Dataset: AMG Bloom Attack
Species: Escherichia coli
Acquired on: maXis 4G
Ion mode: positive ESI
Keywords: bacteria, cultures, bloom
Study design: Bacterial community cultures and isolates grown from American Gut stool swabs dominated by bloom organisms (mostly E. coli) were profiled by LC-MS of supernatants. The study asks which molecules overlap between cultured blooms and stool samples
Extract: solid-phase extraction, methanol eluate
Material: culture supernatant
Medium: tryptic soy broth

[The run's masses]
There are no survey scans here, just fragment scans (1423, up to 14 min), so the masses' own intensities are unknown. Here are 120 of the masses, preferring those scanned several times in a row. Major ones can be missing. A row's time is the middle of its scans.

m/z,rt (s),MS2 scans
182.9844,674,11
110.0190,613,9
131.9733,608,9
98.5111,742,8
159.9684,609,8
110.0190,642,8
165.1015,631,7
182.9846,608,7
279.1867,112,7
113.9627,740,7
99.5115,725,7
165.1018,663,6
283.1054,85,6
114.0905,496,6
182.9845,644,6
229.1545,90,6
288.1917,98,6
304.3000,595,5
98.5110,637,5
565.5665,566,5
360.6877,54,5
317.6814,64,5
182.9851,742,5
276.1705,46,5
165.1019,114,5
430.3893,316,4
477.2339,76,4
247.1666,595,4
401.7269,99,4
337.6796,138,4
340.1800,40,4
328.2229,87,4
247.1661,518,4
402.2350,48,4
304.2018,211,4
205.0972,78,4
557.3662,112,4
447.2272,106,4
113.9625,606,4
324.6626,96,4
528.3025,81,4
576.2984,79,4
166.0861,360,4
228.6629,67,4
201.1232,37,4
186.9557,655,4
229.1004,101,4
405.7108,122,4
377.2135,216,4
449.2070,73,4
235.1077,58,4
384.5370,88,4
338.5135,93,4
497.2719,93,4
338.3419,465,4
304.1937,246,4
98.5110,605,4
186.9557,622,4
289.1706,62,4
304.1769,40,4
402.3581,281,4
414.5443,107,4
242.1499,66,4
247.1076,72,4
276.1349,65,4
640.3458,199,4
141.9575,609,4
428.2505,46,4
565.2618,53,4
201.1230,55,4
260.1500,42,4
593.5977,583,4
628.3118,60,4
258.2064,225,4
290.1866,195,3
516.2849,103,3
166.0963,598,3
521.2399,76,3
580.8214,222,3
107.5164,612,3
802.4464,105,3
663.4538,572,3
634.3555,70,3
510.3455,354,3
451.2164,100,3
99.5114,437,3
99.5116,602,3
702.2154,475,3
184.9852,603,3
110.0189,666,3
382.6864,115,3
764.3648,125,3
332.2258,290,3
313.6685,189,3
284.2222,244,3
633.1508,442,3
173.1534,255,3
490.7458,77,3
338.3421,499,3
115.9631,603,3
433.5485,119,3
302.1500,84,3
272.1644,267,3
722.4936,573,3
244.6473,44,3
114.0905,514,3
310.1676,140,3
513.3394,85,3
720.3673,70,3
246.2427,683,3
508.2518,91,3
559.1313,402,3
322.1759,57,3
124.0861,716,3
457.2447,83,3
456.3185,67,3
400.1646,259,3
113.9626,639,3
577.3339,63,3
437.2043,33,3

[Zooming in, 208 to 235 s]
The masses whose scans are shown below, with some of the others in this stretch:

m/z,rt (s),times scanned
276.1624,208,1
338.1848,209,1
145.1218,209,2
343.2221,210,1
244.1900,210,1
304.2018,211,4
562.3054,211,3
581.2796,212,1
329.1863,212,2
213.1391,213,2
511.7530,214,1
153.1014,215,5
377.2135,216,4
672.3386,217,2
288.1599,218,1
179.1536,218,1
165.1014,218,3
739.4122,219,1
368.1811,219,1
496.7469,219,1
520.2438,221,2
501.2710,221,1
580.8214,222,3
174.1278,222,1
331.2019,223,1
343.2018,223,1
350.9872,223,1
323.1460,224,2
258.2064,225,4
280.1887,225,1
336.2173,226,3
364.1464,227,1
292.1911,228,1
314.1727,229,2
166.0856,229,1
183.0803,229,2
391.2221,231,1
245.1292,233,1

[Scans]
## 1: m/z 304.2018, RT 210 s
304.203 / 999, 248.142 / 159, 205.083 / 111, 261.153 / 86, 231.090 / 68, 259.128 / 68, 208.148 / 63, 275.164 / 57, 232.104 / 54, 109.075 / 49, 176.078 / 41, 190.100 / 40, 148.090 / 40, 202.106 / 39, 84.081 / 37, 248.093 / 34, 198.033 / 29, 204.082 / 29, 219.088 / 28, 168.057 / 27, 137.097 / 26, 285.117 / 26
Best ion formula, uncertain: C17H26N3O2+. This scan alone may not settle the call.

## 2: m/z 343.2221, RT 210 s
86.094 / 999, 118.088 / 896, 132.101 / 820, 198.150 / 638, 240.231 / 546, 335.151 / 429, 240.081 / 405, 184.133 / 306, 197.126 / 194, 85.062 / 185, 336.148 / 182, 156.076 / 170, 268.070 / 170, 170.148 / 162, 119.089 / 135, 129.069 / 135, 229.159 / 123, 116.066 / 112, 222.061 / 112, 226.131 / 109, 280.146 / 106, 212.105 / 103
Best ion formula, uncertain: C17H31N2O5+. This scan alone may not settle the call.

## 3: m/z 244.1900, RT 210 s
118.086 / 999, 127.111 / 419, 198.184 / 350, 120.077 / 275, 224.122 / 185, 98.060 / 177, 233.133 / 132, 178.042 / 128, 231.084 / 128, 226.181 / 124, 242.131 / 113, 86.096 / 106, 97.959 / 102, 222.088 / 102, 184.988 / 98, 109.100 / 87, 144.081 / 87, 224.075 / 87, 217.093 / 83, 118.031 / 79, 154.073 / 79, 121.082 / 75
Ion C13H26NO3+, likely [M+H]+ of C13H25NO3; structure open.
Assigned peaks:
  m/z 86.096 C5H12N+
  m/z 98.060 C5H8NO+
  m/z 109.100 C8H13+
  m/z 118.086 C5H12NO2+
  m/z 127.111 C8H15O+
  m/z 198.184 C12H24NO+ loss of CH2O2
Possible structures for C13H25NO3 [M+H]+ (probability):
  Val-C8:0, CCCCCCCC(=O)NC(C(=O)O)C(C)C: 21%
  2-(octanoylamino)pentanoic acid, CCCCCCCC(=O)NC(CCC)C(=O)O: 9%
  not listed: 70%

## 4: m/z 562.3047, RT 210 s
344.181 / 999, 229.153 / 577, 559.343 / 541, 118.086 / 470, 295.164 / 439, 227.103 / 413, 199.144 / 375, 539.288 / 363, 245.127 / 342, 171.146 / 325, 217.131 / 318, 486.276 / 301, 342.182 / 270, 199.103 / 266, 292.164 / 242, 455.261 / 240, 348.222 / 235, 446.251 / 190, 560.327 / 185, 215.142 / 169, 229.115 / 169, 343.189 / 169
Low-mass fragments fit 118.086 C5H12NO2+.

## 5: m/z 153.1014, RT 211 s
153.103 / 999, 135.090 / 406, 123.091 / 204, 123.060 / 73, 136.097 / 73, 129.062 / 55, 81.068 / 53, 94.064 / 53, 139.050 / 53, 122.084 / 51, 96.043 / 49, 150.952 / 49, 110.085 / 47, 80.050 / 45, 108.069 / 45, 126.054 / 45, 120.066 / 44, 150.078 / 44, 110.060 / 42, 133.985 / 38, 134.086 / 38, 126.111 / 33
Best ion formula, uncertain: C8H13N2O+.
Assigned peaks:
  m/z 80.050 C5H6N+ loss of C3H7NO
  m/z 81.068 C6H9+ loss of C2H4N2O
  m/z 94.064 C6H8N+ loss of C2H5NO
  m/z 96.043 C5H6NO+ loss of C3H7N
  m/z 110.060 C6H8NO+ loss of C2H5N
  m/z 123.091 C7H11N2+ loss of CH2O
  m/z 135.090 C8H11N2+ loss of H2O
  m/z 153.103 precursor

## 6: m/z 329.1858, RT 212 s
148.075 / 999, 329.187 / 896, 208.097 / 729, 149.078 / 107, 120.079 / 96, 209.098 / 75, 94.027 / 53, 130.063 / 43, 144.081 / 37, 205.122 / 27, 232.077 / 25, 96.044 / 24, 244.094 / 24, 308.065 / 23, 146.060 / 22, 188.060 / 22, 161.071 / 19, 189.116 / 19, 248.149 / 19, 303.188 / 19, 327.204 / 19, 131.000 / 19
Best ion formula, uncertain: C19H25N2O3+.
Assigned peaks:
  m/z 94.027 C5H4NO+
  m/z 120.079 C8H10N+
  m/z 148.075 C9H10NO+
  m/z 208.097 C11H14NO3+
  m/z 329.187 precursor

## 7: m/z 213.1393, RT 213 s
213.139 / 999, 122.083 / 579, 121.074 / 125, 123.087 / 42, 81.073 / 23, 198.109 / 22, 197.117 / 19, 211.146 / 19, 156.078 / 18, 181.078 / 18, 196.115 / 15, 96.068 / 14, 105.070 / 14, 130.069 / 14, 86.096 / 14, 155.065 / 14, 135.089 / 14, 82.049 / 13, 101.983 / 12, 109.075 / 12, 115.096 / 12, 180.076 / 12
Ion C14H17N2+, likely [M+H]+ of C14H16N2; structure open. This scan alone may not settle the call.
Assigned peaks:
  m/z 121.074 C7H9N2+ loss of C7H8
  m/z 213.139 precursor

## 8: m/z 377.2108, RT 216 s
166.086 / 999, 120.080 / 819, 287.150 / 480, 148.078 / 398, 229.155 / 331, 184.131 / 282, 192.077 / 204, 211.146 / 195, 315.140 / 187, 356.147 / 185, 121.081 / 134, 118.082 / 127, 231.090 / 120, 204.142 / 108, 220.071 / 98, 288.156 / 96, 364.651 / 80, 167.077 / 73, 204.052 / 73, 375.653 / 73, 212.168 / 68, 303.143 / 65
Low-mass fragments fit 120.080 C8H10N+. Commonly read as 120.080 (phenylalanine immonium), though other structures fit.

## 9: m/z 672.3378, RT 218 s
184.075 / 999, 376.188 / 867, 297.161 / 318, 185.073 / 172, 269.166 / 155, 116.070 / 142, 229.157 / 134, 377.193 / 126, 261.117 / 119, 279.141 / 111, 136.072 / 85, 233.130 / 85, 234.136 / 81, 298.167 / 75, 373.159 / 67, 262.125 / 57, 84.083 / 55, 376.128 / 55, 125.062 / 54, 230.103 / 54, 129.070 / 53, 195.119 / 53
Low-mass fragments fit 129.070 C10H9+, 116.070 C5H10NO2+.

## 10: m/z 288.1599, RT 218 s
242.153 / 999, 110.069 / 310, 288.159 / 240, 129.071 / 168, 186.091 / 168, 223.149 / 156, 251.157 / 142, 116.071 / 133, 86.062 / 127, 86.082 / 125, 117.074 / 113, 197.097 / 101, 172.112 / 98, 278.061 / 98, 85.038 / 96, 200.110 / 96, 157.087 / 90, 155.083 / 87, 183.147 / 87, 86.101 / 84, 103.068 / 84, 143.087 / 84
Ion C17H22NO3+, likely [M+H]+ of C17H21NO3; structure open.
Assigned peaks:
  m/z 116.071 C5H10NO2+
  m/z 129.071 C10H9+
  m/z 155.083 C12H11+
  m/z 172.112 C12H14N+
  m/z 186.091 C12H12NO+
  m/z 197.097 C14H13O+ loss of C3H9NO2
  m/z 242.153 C16H20NO+ loss of CH2O2
  m/z 288.159 precursor

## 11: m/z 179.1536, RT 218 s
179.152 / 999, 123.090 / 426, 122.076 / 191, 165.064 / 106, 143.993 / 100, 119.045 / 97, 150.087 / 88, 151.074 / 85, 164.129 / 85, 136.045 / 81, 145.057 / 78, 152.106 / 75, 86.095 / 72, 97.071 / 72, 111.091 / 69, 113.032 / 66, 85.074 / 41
Composition C11H19N2+; not identified further. This scan alone may not settle the call.

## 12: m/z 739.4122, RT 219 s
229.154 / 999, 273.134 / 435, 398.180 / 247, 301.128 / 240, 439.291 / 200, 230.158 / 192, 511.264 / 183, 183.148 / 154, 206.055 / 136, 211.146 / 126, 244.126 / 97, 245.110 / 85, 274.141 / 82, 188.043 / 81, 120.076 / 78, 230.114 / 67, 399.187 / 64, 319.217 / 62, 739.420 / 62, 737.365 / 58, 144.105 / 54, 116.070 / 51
Ion C37H55N8O8+, likely [M+H]+ of C37H54N8O8; structure open.
Assigned peaks:
  m/z 116.070 C5H10NO2+
  m/z 120.076 C3H10N3O2+
  m/z 183.148 C10H19N2O+
  m/z 206.055 C9H8N3O3+
  m/z 211.146 C16H19+
  m/z 229.154 C11H21N2O3+

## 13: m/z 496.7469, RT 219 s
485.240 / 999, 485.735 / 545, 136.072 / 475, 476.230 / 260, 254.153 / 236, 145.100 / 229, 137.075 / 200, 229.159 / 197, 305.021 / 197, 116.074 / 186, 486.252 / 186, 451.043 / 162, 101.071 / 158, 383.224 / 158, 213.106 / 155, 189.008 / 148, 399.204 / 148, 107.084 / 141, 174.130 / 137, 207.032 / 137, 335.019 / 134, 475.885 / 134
Low-mass fragments fit 101.071 C4H9N2O+.

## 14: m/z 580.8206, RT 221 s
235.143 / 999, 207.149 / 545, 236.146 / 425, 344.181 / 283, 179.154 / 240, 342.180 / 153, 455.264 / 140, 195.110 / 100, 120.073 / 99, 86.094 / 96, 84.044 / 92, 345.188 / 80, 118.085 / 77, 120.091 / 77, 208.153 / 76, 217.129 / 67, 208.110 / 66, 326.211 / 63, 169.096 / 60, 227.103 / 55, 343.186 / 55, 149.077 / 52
Low-mass fragments fit 118.085 C5H12NO2+, 84.044 C4H6NO+.

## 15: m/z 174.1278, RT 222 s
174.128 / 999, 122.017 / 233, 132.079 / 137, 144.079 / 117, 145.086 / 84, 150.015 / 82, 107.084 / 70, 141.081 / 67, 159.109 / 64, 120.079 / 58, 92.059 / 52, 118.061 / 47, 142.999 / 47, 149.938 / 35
Ion C12H16N+, likely [M+H]+ of C12H15N; structure open.

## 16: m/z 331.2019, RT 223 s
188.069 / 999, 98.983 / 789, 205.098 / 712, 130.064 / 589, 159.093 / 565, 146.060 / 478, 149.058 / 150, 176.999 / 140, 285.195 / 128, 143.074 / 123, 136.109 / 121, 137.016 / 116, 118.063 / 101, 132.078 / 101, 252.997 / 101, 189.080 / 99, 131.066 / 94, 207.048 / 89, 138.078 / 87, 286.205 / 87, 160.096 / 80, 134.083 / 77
[M+H]+ of C19H26N2O3; probably Trp-C8:0, CCCCCCCC(=O)NC(Cc1c[nH]c2ccccc12)C(=O)O or a near isomer.
Assigned peaks:
  m/z 130.064 C9H8N+
  m/z 146.060 C9H8NO+
  m/z 149.058 C9H9O2+
  m/z 188.069 C11H10NO2+
  m/z 285.195 C18H25N2O+ loss of CH2O2
Possible structures for C19H26N2O3 [M+H]+ (probability):
  Trp-C8:0, CCCCCCCC(=O)NC(Cc1c[nH]c2ccccc12)C(=O)O: 31%
  CCC(CC(=O)NC(Cc1c[nH]c2ccccc12)C(=O)O)C(C)C: 8%
  3-(1H-indol-3-yl)-2-(2-propylpentanoylamino)propanoic acid, CCCC(CCC)C(=O)NC(Cc1c[nH]c2ccccc12)C(=O)O: 6%
  CC(C)CC(C)CC(=O)NC(Cc1c[nH]c2ccccc12)C(=O)O: 5%
  not listed: 50%

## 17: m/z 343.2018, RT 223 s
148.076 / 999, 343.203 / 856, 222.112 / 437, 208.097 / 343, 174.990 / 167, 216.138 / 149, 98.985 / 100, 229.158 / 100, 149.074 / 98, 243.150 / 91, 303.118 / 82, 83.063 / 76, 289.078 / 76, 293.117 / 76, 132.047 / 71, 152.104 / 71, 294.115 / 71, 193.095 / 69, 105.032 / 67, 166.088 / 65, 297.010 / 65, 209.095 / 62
Best ion formula, uncertain: C20H27N2O3+.
Assigned peaks:
  m/z 105.032 C7H5O+
  m/z 148.076 C9H10NO+
  m/z 193.095 C10H13N2O2+
  m/z 208.097 C11H14NO3+
  m/z 209.095 C15H13O+
  m/z 216.138 C14H18NO+
  m/z 222.112 C12H16NO3+
  m/z 229.158 C16H21O+
  m/z 243.150 C15H19N2O+
  m/z 343.203 precursor

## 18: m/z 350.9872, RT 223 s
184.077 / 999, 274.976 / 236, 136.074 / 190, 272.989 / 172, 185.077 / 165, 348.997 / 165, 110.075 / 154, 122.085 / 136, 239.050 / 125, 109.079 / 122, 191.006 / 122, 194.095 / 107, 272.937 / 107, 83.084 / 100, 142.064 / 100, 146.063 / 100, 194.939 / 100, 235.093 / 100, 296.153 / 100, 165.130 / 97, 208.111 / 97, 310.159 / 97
Best ion formula, uncertain: C10H13KN2NaO4S2+. Another ion of the same compound would help confirm this. Much of the strong signal is not assigned to this ion.

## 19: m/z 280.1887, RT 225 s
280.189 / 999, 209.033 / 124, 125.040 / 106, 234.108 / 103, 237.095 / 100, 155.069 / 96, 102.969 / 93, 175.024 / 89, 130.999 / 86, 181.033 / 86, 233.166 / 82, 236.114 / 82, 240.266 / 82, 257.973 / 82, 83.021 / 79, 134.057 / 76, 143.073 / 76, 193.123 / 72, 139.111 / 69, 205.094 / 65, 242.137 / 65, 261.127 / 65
Composition C14H27NNaO3+; not identified further. Another ion of the same compound would help confirm this.

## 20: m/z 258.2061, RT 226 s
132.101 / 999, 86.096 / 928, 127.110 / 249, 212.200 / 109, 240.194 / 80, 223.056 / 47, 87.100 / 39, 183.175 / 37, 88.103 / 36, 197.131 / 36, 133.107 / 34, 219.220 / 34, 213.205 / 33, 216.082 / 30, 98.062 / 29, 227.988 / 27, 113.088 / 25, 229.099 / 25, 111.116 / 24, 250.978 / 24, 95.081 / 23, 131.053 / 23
Ion C14H28NO3+, likely [M+H]+ of C14H27NO3; structure open.
Assigned peaks:
  m/z 86.096 C5H12N+
  m/z 127.110 C8H15O+
  m/z 132.101 C6H14NO2+
  m/z 212.200 C13H26NO+ loss of CH2O2
  m/z 240.194 C14H26NO2+ loss of H2O
Possible structures for C14H27NO3 [M+H]+ (probability):
  Leu-C8:0, CCCCCCCC(=O)NC(CC(C)C)C(=O)O: 14%
  3-methyl-2-(octanoylamino)pentanoic acid, CCCCCCCC(=O)NC(C(=O)O)C(C)CC (in silico): 6%
  not listed: 80%

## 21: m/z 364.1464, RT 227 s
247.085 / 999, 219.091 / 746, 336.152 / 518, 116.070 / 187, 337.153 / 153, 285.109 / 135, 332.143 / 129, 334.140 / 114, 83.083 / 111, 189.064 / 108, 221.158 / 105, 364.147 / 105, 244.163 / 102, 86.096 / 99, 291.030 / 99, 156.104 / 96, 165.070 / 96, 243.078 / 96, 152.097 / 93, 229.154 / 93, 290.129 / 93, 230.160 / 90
Ion C24H18N3O+, likely [M+H]+ of C24H17N3O; structure open. This scan alone may not settle the call.
Assigned peaks:
  m/z 165.070 C13H9+
  m/z 219.091 C15H11N2+
  m/z 243.078 C18H11O+
  m/z 247.085 C16H11N2O+

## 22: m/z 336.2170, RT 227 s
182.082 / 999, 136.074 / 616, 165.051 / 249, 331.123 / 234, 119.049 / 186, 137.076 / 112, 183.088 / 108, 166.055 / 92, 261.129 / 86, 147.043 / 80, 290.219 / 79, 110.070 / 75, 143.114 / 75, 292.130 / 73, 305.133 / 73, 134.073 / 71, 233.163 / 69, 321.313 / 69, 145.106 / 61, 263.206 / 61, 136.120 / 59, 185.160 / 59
[M+H]+ of C19H29NO4; probably C10:0 N-Acyl Tyrosine, CCCCCCCCCC(=O)NC(Cc1ccc(O)cc1)C(=O)O or a near isomer.
Assigned peaks:
  m/z 119.049 C8H7O+
  m/z 136.074 C8H10NO+
  m/z 147.043 C9H7O2+
  m/z 182.082 C9H12NO3+
Possible structures for C19H29NO4 [M+H]+ (probability):
  C10:0 N-Acyl Tyrosine, CCCCCCCCCC(=O)NC(Cc1ccc(O)cc1)C(=O)O: 43%
  not listed: 57%

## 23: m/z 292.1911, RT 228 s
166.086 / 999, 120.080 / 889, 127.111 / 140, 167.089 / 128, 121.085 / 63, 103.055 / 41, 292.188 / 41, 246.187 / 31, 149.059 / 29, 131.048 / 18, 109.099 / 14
[M+H]+, C17H25NO3, CCCCCCCC(=O)NC(Cc1ccccc1)C(=O)O, Phe-C8:0 [level 2].
Assigned peaks:
  m/z 103.055 C8H7+
  m/z 109.099 C8H13+
  m/z 120.080 C8H10N+ phenylalanine immonium
  m/z 127.111 C8H15O+ (piece *C(=O)CCCCCCC)
  m/z 131.048 C9H7O+
  m/z 149.059 C9H9O2+ (piece *C(Cc1ccccc1)C(=O)O)
  m/z 166.086 C9H12NO2+ (piece *NC(Cc1ccccc1)C(=O)O)
  m/z 292.188 precursor

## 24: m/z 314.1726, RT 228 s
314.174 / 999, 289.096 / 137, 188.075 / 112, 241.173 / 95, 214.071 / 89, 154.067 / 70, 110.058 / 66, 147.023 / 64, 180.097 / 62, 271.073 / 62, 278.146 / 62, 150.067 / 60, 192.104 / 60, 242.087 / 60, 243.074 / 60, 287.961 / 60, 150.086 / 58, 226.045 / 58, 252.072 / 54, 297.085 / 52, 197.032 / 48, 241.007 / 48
Appears at about the same time as scan 23, and together they fit one molecule, C17H25NO3, as [M+H]+ there and [M+Na]+ here. That would make the ion C17H25NNaO3+.

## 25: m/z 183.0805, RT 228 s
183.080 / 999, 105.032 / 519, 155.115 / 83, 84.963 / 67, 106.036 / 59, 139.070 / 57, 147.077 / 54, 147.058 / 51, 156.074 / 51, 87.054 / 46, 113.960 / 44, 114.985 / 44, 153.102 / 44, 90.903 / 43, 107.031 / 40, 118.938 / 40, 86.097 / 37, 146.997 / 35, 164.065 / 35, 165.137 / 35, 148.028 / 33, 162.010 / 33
Best ion formula, uncertain: C13H11O+. May be an in-source fragment.
Assigned peaks:
  m/z 105.032 C7H5O+ loss of C6H6
  m/z 183.080 precursor

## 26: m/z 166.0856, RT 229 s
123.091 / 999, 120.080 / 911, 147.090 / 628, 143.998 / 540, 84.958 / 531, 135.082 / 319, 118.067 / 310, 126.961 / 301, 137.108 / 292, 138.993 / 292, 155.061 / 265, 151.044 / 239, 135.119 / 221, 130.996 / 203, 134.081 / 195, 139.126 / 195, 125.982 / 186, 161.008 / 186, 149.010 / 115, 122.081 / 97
Composition C9H12NO2+; not identified further. This scan alone may not settle the call. Much of the strong signal is not assigned to this ion.

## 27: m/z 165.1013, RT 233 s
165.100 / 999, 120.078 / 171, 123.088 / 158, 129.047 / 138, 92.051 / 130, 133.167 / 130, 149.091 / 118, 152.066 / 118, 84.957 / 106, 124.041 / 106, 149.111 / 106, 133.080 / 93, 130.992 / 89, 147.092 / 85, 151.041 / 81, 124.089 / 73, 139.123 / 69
Best ion formula, uncertain: C9H13N2O+. This scan alone may not settle the call. Much of the strong signal is not assigned to this ion.

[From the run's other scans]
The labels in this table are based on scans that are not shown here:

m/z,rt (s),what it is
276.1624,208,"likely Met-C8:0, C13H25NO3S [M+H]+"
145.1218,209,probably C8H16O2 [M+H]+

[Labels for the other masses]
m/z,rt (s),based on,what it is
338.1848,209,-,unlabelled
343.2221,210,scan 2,tentatively C17H31N2O5+
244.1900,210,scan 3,probably C13H25NO3 [M+H]+
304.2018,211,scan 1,tentatively C17H26N3O2+
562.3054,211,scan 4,unlabelled
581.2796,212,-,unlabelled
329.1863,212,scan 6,tentatively C19H25N2O3+
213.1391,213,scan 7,probably C14H16N2 [M+H]+
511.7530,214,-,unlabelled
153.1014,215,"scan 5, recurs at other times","tentatively C8H13N2O+ (perhaps background, or a peak's tail)"
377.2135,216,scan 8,unlabelled
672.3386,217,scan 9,unlabelled
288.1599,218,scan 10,probably C17H21NO3 [M+H]+
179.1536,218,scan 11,probably C11H19N2+
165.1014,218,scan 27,tentatively C9H13N2O+ (the spectrum may be mixed)
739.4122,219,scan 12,probably C37H54N8O8 [M+H]+
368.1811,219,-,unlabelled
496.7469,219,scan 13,unlabelled
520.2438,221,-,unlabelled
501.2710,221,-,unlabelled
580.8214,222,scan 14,unlabelled
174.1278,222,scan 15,probably C12H15N [M+H]+
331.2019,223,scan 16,"likely Trp-C8:0 or an isomer, C19H26N2O3 [M+H]+"
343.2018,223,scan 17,tentatively C20H27N2O3+
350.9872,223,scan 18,tentatively C10H13KN2NaO4S2+ (the spectrum may be mixed)
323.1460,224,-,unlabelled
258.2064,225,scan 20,probably C14H27NO3 [M+H]+
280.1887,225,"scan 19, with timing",probably [M+Na]+ of the molecule that gives 258.2064 (C14H27NO3)
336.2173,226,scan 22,"likely C10:0 N-Acyl Tyrosine or an isomer, C19H29NO4 [M+H]+"
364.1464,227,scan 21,probably C24H17N3O [M+H]+
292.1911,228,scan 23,"putatively Phe-C8:0, C17H25NO3 [M+H]+"
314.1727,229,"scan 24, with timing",probably [M+Na]+ of the molecule that gives 292.1911 (putatively Phe-C8:0)
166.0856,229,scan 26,probably C9H12NO2+ (the spectrum may be mixed)
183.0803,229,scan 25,tentatively C13H11O+
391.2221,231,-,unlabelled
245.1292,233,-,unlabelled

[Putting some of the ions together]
- At 225 s, 2 masses probably come from one molecule, C14H27NO3: 258.2064 [M+H]+ and 280.1887 [M+Na]+.
- At 228 s, 2 masses probably come from one molecule, putatively Phe-C8:0 (C17H25NO3): 292.1911 [M+H]+ and 314.1727 [M+Na]+.